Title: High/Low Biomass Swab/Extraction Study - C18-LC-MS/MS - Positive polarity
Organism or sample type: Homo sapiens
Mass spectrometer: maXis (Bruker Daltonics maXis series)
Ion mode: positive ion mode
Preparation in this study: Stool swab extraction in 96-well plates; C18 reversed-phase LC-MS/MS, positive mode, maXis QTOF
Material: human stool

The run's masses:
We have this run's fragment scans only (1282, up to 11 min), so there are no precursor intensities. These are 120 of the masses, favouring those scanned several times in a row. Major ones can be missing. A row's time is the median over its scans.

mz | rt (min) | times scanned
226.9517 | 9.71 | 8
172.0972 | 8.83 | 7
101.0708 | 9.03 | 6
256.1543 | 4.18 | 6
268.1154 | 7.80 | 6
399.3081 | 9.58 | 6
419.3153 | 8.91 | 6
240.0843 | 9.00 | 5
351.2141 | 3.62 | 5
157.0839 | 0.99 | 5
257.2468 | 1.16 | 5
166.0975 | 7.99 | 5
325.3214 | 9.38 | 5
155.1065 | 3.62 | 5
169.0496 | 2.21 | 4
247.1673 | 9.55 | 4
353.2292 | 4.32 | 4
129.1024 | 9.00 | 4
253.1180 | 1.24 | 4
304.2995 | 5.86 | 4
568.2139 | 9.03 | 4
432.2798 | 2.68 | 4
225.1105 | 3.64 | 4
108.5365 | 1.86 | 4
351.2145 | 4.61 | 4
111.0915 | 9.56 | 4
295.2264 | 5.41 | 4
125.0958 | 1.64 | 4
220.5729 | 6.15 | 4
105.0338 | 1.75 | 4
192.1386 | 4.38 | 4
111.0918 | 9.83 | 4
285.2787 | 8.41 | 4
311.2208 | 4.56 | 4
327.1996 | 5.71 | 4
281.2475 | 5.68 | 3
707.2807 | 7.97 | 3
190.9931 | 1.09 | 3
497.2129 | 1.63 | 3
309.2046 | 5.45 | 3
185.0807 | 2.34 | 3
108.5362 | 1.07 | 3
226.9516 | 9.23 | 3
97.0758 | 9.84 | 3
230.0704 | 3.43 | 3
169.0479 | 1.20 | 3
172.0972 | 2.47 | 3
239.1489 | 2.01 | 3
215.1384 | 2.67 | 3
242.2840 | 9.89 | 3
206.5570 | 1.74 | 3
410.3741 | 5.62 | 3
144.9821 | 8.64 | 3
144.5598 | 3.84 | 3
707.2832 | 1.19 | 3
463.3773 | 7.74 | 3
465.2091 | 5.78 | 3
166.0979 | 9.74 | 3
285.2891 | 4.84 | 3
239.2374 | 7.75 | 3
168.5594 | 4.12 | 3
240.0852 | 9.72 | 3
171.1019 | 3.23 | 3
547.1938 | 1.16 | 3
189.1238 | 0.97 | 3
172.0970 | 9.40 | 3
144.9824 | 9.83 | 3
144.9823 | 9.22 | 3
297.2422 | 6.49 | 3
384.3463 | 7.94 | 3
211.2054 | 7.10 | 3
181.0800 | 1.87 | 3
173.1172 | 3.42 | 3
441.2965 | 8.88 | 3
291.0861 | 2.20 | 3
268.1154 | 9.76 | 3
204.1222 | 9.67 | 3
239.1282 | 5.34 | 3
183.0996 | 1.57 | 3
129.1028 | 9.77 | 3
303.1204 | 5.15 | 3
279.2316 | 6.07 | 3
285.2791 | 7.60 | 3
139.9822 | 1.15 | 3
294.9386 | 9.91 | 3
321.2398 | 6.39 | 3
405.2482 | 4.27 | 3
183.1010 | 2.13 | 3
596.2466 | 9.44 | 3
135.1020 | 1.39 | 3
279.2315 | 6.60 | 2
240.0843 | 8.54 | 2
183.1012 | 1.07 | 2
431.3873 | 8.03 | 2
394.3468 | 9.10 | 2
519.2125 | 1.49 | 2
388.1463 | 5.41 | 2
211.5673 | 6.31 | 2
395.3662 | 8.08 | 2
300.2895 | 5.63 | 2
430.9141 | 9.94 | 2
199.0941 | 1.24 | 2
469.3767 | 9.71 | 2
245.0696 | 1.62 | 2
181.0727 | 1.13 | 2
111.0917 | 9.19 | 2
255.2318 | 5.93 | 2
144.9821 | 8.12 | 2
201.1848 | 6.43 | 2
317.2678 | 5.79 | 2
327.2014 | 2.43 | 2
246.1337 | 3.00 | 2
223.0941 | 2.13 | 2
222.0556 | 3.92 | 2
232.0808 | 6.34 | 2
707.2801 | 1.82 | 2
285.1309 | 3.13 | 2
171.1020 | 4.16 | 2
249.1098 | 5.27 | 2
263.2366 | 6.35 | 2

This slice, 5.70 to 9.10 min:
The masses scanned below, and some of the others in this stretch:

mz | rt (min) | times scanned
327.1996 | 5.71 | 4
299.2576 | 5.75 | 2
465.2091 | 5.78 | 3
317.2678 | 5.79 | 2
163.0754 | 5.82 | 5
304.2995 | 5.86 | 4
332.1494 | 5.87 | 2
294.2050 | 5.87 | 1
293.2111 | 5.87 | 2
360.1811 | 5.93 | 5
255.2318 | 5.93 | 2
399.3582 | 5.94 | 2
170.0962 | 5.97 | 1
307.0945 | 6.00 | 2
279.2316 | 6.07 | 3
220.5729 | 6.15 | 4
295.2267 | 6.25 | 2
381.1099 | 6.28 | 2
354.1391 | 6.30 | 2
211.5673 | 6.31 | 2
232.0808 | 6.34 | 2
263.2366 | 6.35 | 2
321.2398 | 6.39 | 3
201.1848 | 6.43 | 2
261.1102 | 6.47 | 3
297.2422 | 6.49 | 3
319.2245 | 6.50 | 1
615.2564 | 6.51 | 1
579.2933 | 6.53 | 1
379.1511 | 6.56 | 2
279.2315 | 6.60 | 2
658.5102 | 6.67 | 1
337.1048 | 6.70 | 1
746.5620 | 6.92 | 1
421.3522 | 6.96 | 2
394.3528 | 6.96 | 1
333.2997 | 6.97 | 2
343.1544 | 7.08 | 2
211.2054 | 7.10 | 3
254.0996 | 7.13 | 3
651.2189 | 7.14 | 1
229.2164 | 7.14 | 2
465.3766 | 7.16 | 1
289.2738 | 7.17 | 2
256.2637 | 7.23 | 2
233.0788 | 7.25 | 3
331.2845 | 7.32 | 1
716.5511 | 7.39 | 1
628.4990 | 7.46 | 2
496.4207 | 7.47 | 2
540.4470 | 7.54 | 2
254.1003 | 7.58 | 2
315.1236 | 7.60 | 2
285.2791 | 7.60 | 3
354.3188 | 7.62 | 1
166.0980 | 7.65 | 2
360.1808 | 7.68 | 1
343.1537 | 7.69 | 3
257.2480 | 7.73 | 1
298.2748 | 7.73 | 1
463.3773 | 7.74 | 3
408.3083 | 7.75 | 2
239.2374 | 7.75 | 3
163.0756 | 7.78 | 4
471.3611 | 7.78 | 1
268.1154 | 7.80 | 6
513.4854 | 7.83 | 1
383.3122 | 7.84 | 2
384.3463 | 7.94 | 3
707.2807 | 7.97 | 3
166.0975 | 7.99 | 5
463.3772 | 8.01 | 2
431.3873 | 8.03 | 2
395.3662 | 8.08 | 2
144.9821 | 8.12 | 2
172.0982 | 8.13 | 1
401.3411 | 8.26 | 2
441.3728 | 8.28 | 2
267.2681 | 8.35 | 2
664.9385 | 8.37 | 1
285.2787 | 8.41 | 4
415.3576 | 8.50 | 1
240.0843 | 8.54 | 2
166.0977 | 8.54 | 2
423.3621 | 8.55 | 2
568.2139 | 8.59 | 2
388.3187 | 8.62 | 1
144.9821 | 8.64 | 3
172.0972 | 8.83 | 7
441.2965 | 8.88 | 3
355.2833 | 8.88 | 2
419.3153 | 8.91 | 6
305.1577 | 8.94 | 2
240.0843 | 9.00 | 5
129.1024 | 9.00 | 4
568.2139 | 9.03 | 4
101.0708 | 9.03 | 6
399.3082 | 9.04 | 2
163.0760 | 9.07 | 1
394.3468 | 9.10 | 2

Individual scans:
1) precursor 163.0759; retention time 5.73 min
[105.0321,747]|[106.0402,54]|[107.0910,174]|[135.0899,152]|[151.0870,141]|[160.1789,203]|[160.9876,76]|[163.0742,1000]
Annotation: Ion C10H11O2+, likely [M+H]+ of C10H10O2; structure open. Estimated probability 0.82.
Candidates for C10H10O2 [M+H]+, with the chance of each: Benzoylacetone, CC(=O)CC(=O)c1ccccc1, p=27%; Allyl benzoate, C=CCOC(=O)c1ccccc1, p=10%; 1-(7-methoxycyclohepta-1,3,4,6-tetraen-1-yl)ethanone, COC1=CC=C=CC=C1C(C)=O, p=9%; other, p=54%
Assigned peaks: m/z 105.0321 C7H5O+; m/z 163.0742 C10H11O2+ (precursor)

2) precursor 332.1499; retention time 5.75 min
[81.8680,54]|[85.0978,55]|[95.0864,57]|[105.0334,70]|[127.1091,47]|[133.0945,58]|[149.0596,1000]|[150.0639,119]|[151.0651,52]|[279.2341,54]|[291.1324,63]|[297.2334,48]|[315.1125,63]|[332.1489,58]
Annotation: Tentative composition C18H22NO5+. Estimated probability 0.80.
Assigned peaks: m/z 95.0864 C7H11+; m/z 105.0334 C7H5O+; m/z 149.0596 C9H9O2+; m/z 332.1489 C18H22NO5+ (precursor)

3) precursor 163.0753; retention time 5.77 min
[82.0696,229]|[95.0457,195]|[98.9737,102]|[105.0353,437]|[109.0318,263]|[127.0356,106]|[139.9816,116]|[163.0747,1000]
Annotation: Ion C10H11O2+, likely [M+H]+ of C10H10O2; structure open. Some main peaks are unassigned, so the spectrum may be mixed.

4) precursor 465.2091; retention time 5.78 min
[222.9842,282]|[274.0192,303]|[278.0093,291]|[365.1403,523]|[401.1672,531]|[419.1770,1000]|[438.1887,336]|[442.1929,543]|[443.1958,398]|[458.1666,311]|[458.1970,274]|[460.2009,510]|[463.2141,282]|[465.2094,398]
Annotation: Formula: undetermined. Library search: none.

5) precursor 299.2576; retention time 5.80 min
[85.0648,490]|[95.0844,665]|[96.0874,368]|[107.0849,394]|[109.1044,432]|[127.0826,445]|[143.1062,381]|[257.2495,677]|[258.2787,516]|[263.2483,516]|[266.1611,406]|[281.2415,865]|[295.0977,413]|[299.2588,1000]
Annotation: Tentative composition C18H35O3+. Some main peaks are unassigned, so the spectrum may be mixed.

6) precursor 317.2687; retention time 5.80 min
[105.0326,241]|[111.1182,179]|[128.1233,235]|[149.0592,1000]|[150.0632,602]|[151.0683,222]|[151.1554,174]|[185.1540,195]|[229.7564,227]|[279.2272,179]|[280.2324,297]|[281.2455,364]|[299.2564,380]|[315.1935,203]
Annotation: Tentative composition C18H37O4+. Some main peaks are unassigned, so the spectrum may be mixed.

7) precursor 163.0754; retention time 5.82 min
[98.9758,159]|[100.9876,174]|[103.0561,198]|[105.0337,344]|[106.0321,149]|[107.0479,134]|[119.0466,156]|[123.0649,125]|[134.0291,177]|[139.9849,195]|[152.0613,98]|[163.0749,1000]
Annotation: Ion formula C10H11O2+; adduct and structure open. Possibly formed in the source.

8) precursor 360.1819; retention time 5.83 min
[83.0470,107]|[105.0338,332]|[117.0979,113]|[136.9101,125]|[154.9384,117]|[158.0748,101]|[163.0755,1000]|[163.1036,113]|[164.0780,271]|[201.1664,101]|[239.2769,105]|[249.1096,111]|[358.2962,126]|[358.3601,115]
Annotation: Tentative composition C20H26NO5+. Some main peaks are unassigned, so the spectrum may be mixed.

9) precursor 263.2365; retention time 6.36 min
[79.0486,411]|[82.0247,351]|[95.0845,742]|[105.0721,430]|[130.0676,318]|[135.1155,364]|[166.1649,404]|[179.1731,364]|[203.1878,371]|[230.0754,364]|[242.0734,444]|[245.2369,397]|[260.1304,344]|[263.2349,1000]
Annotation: Ion formula C18H31O+; adduct and structure open. A better scan would help confirm this. Some main peaks are unassigned, so the spectrum may be mixed.

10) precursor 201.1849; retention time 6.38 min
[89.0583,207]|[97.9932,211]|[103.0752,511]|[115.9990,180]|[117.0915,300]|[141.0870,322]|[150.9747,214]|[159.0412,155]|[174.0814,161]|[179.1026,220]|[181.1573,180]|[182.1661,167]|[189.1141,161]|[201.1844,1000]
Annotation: Tentative composition C12H25O2+.

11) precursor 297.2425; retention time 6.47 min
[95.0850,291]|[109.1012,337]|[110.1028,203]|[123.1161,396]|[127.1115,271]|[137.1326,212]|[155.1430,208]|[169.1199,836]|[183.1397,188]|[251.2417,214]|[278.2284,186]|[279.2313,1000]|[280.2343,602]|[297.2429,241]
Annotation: Ion formula C18H33O3+; adduct and structure open. Some main peaks are unassigned, so the spectrum may be mixed.

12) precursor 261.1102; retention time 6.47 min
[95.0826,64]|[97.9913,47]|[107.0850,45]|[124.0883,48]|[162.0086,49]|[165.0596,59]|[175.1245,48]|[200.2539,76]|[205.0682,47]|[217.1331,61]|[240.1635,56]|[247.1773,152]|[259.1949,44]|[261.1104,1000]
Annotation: Tentative composition C13H18NaO4+. Another ion of the same compound would help confirm this.

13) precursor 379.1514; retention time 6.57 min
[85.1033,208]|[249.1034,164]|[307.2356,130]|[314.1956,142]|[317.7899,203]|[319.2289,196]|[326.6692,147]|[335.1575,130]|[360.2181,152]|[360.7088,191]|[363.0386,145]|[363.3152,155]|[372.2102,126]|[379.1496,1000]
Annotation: Tentative composition C21H24NaO5+. Another ion of the same compound would help confirm this. Some main peaks are unassigned, so the spectrum may be mixed.

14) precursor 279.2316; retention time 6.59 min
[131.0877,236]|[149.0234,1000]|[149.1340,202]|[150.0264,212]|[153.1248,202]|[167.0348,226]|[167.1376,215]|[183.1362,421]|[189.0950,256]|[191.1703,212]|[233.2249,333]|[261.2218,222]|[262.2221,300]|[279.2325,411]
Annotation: Tentative composition C18H31O2+. Some main peaks are unassigned, so the spectrum may be mixed.

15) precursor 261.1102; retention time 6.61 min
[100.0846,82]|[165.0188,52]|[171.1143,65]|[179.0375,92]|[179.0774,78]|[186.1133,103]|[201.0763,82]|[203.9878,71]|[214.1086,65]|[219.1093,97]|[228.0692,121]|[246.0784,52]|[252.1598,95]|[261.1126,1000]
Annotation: Tentative composition C13H18NaO4+. Another ion of the same compound would help confirm this.

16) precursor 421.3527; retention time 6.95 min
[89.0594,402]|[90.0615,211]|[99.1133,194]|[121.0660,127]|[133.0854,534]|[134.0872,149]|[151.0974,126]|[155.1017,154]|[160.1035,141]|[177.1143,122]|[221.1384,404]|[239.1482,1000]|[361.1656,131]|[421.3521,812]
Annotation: Ion C23H49O6+, likely [M+H]+ of C23H48O6; structure open. Estimated probability 0.79.
Candidates for C23H48O6 [M+H]+, with the chance of each: 2-[2-[2-[2-(2-tridecoxyethoxy)ethoxy]ethoxy]ethoxy]ethanol, CCCCCCCCCCCCCOCCOCCOCCOCCOCCO, p=38%; CCCCCCCOCCOCCOCCOCCOCCOCCCCCC, p=6%; CCCCCCCC(CCCCC)OCCOCCOCCOCCOCCO, p=3%; CCCCCCCCOCCOCCOCCOCCOCCOCCCCC, p=3%; CCC(CCCCCCOCCOCCOCCOCCOCCO)CC(C)C, p=3%; other, p=47%
Assigned peaks: m/z 121.0660 C8H9O+; m/z 151.0974 C6H15O4+; m/z 239.1482 C10H23O6+; m/z 421.3521 C23H49O6+ (precursor)

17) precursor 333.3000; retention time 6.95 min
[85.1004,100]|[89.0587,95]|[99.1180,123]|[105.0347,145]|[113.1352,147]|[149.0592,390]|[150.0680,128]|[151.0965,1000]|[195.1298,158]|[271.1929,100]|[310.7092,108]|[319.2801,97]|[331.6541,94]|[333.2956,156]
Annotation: Ion C19H41O4+, likely [M+H]+ of C19H40O4; structure open. Estimated probability 0.79. Likely class: Organooxygen compounds.
Candidates for C19H40O4 [M+H]+, with the chance of each: 2-[2-(2-tridecoxyethoxy)ethoxy]ethanol, CCCCCCCCCCCCCOCCOCCOCCO, p=38%; 2-[2-(2-tridecan-6-yloxyethoxy)ethoxy]ethanol, CCCCCCCC(CCCCC)OCCOCCOCCO, p=3%; 2-[2-[2-(2-pentyloctoxy)ethoxy]ethoxy]ethanol, CCCCCCC(CCCCC)COCCOCCOCCO, p=3%; 2-[2-(2-tridecan-5-yloxyethoxy)ethoxy]ethanol, CCCCCCCCC(CCCC)OCCOCCOCCO, p=3%; other, p=53%
Assigned peaks: m/z 85.1004 C6H13+; m/z 99.1180 C7H15+; m/z 151.0965 C6H15O4+

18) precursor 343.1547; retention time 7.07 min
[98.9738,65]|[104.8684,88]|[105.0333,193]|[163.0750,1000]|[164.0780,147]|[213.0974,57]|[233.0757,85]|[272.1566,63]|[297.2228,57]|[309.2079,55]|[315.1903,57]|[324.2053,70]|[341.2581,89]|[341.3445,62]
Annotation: Likely Di(propylene glycol) dibenzoate, CC(COCC(C)OC(=O)c1ccccc1)OC(=O)c1ccccc1 or a close isomer (C20H22O5, [M+H]+). Estimated probability 0.74.
Candidates for C20H22O5 [M+H]+, with the chance of each: Di(propylene glycol) dibenzoate, CC(COCC(C)OC(=O)c1ccccc1)OC(=O)c1ccccc1, p=43%; 2-(2-benzoyloxypropoxy)propyl benzoate, CC(COC(=O)c1ccccc1)OCC(C)OC(=O)c1ccccc1, p=6%; 3-(3-benzoyloxypropoxy)propyl benzoate, O=C(OCCCOCCCOC(=O)c1ccccc1)c1ccccc1, p=5%; other, p=46%
Assigned peaks: m/z 105.0333 C7H5O+; m/z 163.0750 C10H11O2+

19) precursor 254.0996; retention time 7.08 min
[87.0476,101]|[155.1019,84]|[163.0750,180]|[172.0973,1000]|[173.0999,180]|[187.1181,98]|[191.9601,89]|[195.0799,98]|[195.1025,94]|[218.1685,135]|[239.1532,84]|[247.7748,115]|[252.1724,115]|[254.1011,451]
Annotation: Ion C10H17NNaO5+, likely [M+Na]+ of C10H17NO5; structure open. Estimated probability 0.77. Likely class: Carboxylic acids and derivatives. A better scan would help confirm this.
Candidates for C10H17NO5 [M+Na]+, with the chance of each: 2-[acetyl(2-acetyloxyethyl)amino]ethyl acetate, CC(=O)OCCN(CCOC(C)=O)C(C)=O, p=34%; (2-acetamido-3-acetyloxybutyl) acetate, CC(=O)NC(COC(C)=O)C(C)OC(C)=O, p=3%; other, p=63%
Assigned peaks: m/z 163.0750 C10H11O2+; m/z 172.0973 C8H14NO3+; m/z 254.1011 C10H17NNaO5+ (precursor)

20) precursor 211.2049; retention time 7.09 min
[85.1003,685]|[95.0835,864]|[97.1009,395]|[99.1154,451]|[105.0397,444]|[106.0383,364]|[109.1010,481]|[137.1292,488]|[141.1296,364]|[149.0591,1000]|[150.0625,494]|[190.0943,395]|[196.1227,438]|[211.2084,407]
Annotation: By mass alone: 99.1154 C7H15+, 97.1009 C7H13+, 85.1003 C6H13+. Formula: undetermined. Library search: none.

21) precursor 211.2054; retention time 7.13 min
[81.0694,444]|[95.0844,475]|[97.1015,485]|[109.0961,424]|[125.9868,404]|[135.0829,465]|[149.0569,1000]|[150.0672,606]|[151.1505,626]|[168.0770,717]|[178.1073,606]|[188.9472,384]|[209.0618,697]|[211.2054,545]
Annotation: Ion formula C14H27O+; adduct and structure open. A better scan would help confirm this. Some main peaks are unassigned, so the spectrum may be mixed.

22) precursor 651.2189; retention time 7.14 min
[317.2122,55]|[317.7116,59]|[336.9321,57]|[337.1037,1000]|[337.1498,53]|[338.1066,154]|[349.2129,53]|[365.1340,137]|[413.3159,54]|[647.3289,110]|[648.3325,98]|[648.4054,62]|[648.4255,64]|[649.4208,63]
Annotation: Tentative composition C36H36NaO10+. Another ion of the same compound would help confirm this. Estimated probability 0.64.
Assigned peaks: m/z 317.2122 C20H29O3+; m/z 365.1340 C20H22NaO5+

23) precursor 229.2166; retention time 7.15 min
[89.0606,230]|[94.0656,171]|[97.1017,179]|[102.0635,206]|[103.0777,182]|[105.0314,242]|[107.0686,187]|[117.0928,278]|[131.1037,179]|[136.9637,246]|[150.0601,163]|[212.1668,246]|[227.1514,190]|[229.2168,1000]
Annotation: Tentative composition C14H29O2+. Some main peaks are unassigned, so the spectrum may be mixed.

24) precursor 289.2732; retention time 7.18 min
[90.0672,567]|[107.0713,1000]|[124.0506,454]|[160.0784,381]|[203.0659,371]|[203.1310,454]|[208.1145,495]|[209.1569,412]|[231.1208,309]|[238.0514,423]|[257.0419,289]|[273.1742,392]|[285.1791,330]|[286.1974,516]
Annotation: Tentative composition C17H37O3+. A better scan would help confirm this. Some main peaks are unassigned, so the spectrum may be mixed.

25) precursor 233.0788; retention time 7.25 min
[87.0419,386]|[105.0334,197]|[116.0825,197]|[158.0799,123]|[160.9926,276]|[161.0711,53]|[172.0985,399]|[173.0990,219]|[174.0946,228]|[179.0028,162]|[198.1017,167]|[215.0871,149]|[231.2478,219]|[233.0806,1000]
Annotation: Tentative composition C11H14NaO4+. The call may need more than this one scan.

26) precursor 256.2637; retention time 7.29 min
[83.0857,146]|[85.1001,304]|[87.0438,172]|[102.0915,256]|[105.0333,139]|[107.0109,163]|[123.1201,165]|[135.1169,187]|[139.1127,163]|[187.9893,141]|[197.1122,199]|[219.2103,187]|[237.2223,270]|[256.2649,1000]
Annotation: Tentative composition C16H34NO+. Some main peaks are unassigned, so the spectrum may be mixed.

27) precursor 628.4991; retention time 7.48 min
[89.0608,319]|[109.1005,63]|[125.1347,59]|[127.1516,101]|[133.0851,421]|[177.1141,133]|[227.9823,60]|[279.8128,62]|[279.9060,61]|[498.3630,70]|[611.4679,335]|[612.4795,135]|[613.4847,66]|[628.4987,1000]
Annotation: Tentative composition C32H70NO10+. Estimated probability 0.55.
Assigned peaks: m/z 89.0608 C4H9O2+; m/z 109.1005 C8H13+; m/z 133.0851 C6H13O3+; m/z 498.3630 C24H52NO9+; m/z 611.4679 C32H67O10+; m/z 628.4987 C32H70NO10+ (precursor)

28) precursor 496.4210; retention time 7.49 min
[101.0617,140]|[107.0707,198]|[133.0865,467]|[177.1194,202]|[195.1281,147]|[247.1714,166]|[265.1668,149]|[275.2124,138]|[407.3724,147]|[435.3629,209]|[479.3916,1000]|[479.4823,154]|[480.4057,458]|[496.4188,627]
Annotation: Tentative composition C26H58NO7+. A better scan would help confirm this.

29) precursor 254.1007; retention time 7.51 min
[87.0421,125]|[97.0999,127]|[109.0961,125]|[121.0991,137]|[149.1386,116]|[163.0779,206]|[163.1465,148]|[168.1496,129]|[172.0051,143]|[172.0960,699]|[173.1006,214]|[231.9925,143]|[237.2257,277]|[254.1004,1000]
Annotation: Ion formula C10H17NNaO5+; adduct and structure open. A better scan would help confirm this.

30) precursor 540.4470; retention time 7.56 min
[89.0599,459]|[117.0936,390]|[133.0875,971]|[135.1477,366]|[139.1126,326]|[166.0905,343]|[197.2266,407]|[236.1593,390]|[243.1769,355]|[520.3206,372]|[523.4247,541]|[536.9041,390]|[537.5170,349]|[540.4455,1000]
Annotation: Tentative composition C28H62NO8+. A better scan would help confirm this. Some main peaks are unassigned, so the spectrum may be mixed.

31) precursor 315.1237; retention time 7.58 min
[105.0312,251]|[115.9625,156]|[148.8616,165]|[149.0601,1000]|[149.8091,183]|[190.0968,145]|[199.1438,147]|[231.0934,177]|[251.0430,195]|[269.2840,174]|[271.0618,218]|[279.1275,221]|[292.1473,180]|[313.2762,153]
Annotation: Likely Diethylene glycol dibenzoate, O=C(OCCOCCOC(=O)c1ccccc1)c1ccccc1 (C18H18O5, [M+H]+). Some main peaks are unassigned, so the spectrum may be mixed.

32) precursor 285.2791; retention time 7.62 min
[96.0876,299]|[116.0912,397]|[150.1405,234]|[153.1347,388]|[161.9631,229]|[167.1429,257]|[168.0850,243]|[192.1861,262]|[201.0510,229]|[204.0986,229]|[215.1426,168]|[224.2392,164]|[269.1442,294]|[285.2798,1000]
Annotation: Tentative composition C18H37O2+. A better scan would help confirm this. Some main peaks are unassigned, so the spectrum may be mixed.

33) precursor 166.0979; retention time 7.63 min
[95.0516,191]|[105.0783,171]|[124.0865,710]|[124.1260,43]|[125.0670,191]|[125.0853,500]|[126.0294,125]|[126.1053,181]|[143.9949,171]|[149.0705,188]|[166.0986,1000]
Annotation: Ion formula C8H12N3O+; adduct and structure open. A better scan would help confirm this.

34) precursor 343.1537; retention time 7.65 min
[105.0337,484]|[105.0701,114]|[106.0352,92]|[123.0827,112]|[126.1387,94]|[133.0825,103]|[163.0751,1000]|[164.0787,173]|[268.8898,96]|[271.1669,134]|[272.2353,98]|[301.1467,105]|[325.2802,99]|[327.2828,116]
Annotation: Likely Di(propylene glycol) dibenzoate, CC(COCC(C)OC(=O)c1ccccc1)OC(=O)c1ccccc1 or a close isomer (C20H22O5, [M+H]+). Estimated probability 0.74.
Candidates for C20H22O5 [M+H]+, with the chance of each: Di(propylene glycol) dibenzoate, CC(COCC(C)OC(=O)c1ccccc1)OC(=O)c1ccccc1, p=43%; 3-(3-benzoyloxypropoxy)propyl benzoate, O=C(OCCCOCCCOC(=O)c1ccccc1)c1ccccc1, p=10%; 2-(2-benzoyloxypropoxy)propyl benzoate, CC(COC(=O)c1ccccc1)OCC(C)OC(=O)c1ccccc1, p=8%; other, p=39%
Assigned peaks: m/z 105.0337 C7H5O+; m/z 105.0701 C8H9+; m/z 163.0751 C10H11O2+; m/z 271.1669 C18H23O2+

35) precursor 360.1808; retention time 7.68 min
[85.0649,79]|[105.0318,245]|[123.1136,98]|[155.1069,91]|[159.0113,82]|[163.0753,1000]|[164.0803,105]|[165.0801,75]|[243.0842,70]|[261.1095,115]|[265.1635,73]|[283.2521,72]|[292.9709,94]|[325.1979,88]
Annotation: Tentative composition C20H26NO5+. Estimated probability 0.85.
Assigned peaks: m/z 85.0649 C5H9O+; m/z 155.1069 C9H15O2+; m/z 163.0753 C10H11O2+

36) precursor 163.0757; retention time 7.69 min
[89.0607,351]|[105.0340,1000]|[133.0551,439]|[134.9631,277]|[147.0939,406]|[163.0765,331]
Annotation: Tentative composition C10H11O2+. Possibly formed in the source.

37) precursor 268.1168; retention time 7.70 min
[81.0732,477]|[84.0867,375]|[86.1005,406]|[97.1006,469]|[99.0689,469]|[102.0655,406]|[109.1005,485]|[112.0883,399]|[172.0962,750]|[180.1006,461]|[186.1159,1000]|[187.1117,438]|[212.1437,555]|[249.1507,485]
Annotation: By mass alone: 97.1006 C7H13+. Formula: undetermined. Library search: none.

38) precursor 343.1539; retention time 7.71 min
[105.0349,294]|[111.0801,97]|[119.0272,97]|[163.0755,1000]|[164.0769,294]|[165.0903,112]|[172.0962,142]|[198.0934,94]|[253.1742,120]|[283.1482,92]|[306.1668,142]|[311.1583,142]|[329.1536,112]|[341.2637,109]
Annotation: Tentatively Di(propylene glycol) dibenzoate, CC(COCC(C)OC(=O)c1ccccc1)OC(=O)c1ccccc1 (C20H22O5, [M+H]+). Estimated probability 0.63.
Candidates for C20H22O5 [M+H]+, with the chance of each: Di(propylene glycol) dibenzoate, CC(COCC(C)OC(=O)c1ccccc1)OC(=O)c1ccccc1, p=63%; 2-(2-benzoyloxypropoxy)propyl benzoate, CC(COC(=O)c1ccccc1)OCC(C)OC(=O)c1ccccc1, p=8%; 3-(3-benzoyloxypropoxy)propyl benzoate, O=C(OCCCOCCCOC(=O)c1ccccc1)c1ccccc1, p=6%; other, p=23%
Assigned peaks: m/z 105.0349 C7H5O+; m/z 111.0801 C7H11O+; m/z 163.0755 C10H11O2+; m/z 165.0903 C10H13O2+

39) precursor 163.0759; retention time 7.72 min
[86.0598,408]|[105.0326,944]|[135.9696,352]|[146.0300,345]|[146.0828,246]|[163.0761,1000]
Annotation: Tentative composition C10H11O2+. A better scan would help confirm this.

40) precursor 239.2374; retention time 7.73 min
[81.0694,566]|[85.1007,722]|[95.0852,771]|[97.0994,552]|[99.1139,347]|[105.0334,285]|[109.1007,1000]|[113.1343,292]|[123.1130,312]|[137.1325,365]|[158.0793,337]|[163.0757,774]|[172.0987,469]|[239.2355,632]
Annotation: Tentative composition C16H31O+.

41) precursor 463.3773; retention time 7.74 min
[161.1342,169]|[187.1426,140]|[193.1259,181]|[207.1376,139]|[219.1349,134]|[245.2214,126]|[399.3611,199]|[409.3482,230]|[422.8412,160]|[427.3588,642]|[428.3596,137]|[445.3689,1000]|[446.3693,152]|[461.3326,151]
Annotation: Tentative composition C29H51O4+. Estimated probability 0.57.
Assigned peaks: m/z 207.1376 C13H19O2+; m/z 399.3611 C28H47O+; m/z 409.3482 C29H45O+; m/z 427.3588 C29H47O2+; m/z 445.3689 C29H49O3+

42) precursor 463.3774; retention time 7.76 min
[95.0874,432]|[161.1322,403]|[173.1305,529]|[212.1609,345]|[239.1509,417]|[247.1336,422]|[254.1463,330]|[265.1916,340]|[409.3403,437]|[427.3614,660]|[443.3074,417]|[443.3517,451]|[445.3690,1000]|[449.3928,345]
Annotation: Tentative composition C29H51O4+. Some main peaks are unassigned, so the spectrum may be mixed.

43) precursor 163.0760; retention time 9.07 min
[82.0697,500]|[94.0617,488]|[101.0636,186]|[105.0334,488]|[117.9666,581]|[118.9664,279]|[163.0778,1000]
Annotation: Tentative composition C10H11O2+.

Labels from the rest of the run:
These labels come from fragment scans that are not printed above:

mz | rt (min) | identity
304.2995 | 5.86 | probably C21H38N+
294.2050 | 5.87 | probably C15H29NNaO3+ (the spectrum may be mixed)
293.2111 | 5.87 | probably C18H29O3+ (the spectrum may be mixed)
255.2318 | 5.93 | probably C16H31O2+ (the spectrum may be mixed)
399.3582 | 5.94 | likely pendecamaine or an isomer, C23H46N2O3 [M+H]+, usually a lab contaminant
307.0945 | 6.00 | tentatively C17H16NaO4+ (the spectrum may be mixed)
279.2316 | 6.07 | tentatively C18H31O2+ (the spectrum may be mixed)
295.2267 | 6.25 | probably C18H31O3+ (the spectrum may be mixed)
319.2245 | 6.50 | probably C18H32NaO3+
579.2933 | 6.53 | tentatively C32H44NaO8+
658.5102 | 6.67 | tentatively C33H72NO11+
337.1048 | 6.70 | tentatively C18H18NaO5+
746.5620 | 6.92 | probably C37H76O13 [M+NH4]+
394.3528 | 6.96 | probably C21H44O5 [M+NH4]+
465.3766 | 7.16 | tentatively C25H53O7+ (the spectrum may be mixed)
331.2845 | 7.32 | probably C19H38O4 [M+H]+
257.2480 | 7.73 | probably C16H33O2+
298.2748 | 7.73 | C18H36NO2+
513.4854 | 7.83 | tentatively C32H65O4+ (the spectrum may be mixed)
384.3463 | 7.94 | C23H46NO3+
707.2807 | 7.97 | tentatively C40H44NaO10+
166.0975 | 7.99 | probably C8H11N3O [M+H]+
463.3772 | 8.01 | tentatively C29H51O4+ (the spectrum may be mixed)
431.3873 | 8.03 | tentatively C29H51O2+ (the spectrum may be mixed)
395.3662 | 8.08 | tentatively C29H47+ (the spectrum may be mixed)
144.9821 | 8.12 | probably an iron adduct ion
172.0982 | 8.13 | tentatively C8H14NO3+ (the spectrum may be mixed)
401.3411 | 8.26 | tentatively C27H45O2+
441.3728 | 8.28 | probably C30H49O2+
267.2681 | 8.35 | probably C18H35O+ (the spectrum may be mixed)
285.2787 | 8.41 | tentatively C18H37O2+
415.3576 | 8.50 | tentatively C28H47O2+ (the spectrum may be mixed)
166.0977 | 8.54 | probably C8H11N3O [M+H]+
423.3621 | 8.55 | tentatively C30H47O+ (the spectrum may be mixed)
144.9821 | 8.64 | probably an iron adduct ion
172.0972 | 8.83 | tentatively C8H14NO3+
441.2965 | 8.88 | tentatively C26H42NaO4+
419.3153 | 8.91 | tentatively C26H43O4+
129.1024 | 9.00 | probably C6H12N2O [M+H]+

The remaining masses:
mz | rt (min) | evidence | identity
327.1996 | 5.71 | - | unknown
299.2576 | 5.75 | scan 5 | tentatively C18H35O3+ (the spectrum may be mixed)
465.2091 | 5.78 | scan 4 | unknown
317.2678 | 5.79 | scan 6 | tentatively C18H37O4+ (the spectrum may be mixed)
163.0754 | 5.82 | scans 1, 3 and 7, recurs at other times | probably C10H10O2 [M+H]+ (perhaps background, or a peak's tail)
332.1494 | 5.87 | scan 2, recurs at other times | tentatively C18H22NO5+ (perhaps background, or a peak's tail)
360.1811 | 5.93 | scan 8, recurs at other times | tentatively C20H26NO5+ (the spectrum may be mixed) (perhaps background, or a peak's tail)
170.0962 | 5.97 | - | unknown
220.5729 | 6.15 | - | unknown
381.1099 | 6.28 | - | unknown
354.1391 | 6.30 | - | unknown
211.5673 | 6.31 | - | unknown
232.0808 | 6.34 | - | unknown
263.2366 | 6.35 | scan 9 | probably C18H31O+ (the spectrum may be mixed)
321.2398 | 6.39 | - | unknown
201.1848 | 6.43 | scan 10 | tentatively C12H25O2+
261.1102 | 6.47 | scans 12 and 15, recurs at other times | tentatively C13H18NaO4+ (perhaps background, or a peak's tail)
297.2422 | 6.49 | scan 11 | probably C18H33O3+ (the spectrum may be mixed)
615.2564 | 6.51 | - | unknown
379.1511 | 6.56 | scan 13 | tentatively C21H24NaO5+ (the spectrum may be mixed)
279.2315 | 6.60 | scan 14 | tentatively C18H31O2+ (the spectrum may be mixed)
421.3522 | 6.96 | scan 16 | probably C23H48O6 [M+H]+
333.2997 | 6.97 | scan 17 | probably C19H40O4 [M+H]+
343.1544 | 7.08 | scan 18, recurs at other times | likely Di(propylene glycol) dibenzoate or an isomer, C20H22O5 [M+H]+, usually a lab contaminant (perhaps background, or a peak's tail)
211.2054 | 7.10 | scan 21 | probably C14H27O+ (the spectrum may be mixed)
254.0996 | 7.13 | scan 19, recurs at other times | probably C10H17NO5 [M+Na]+ (perhaps background, or a peak's tail)
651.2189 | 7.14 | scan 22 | tentatively C36H36NaO10+
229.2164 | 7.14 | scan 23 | tentatively C14H29O2+ (the spectrum may be mixed)
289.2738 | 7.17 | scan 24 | tentatively C17H37O3+ (the spectrum may be mixed)
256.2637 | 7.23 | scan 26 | tentatively C16H34NO+ (the spectrum may be mixed)
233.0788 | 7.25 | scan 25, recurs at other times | tentatively C11H14NaO4+ (perhaps background, or a peak's tail)
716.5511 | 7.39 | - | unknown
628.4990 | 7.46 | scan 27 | tentatively C32H70NO10+
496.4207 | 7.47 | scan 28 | tentatively C26H58NO7+
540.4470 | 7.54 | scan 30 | tentatively C28H62NO8+ (the spectrum may be mixed)
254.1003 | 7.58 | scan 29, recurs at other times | probably C10H17NNaO5+ (perhaps background, or a peak's tail)
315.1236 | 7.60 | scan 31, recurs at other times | likely Diethylene glycol dibenzoate, C18H18O5 [M+H]+ (the spectrum may be mixed), usually a lab contaminant (perhaps background, or a peak's tail)
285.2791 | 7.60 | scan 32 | tentatively C18H37O2+ (the spectrum may be mixed)
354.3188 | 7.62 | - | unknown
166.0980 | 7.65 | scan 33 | probably C8H12N3O+
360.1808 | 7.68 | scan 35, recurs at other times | tentatively C20H26NO5+ (perhaps background, or a peak's tail)
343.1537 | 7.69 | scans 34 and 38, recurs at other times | likely Di(propylene glycol) dibenzoate or an isomer, C20H22O5 [M+H]+, usually a lab contaminant (perhaps background, or a peak's tail)
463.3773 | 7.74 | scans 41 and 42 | tentatively C29H51O4+
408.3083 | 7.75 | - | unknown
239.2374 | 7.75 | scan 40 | tentatively C16H31O+
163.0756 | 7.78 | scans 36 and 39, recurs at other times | tentatively C10H11O2+ (perhaps background, or a peak's tail)
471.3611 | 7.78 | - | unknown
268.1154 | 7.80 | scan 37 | unknown
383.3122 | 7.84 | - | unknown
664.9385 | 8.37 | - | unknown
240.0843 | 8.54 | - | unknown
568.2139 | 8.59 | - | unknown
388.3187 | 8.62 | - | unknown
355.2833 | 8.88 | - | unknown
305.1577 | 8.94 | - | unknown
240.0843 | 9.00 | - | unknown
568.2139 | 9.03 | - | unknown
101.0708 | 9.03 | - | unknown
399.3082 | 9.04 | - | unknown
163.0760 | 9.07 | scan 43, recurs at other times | tentatively C10H11O2+ (perhaps background, or a peak's tail)
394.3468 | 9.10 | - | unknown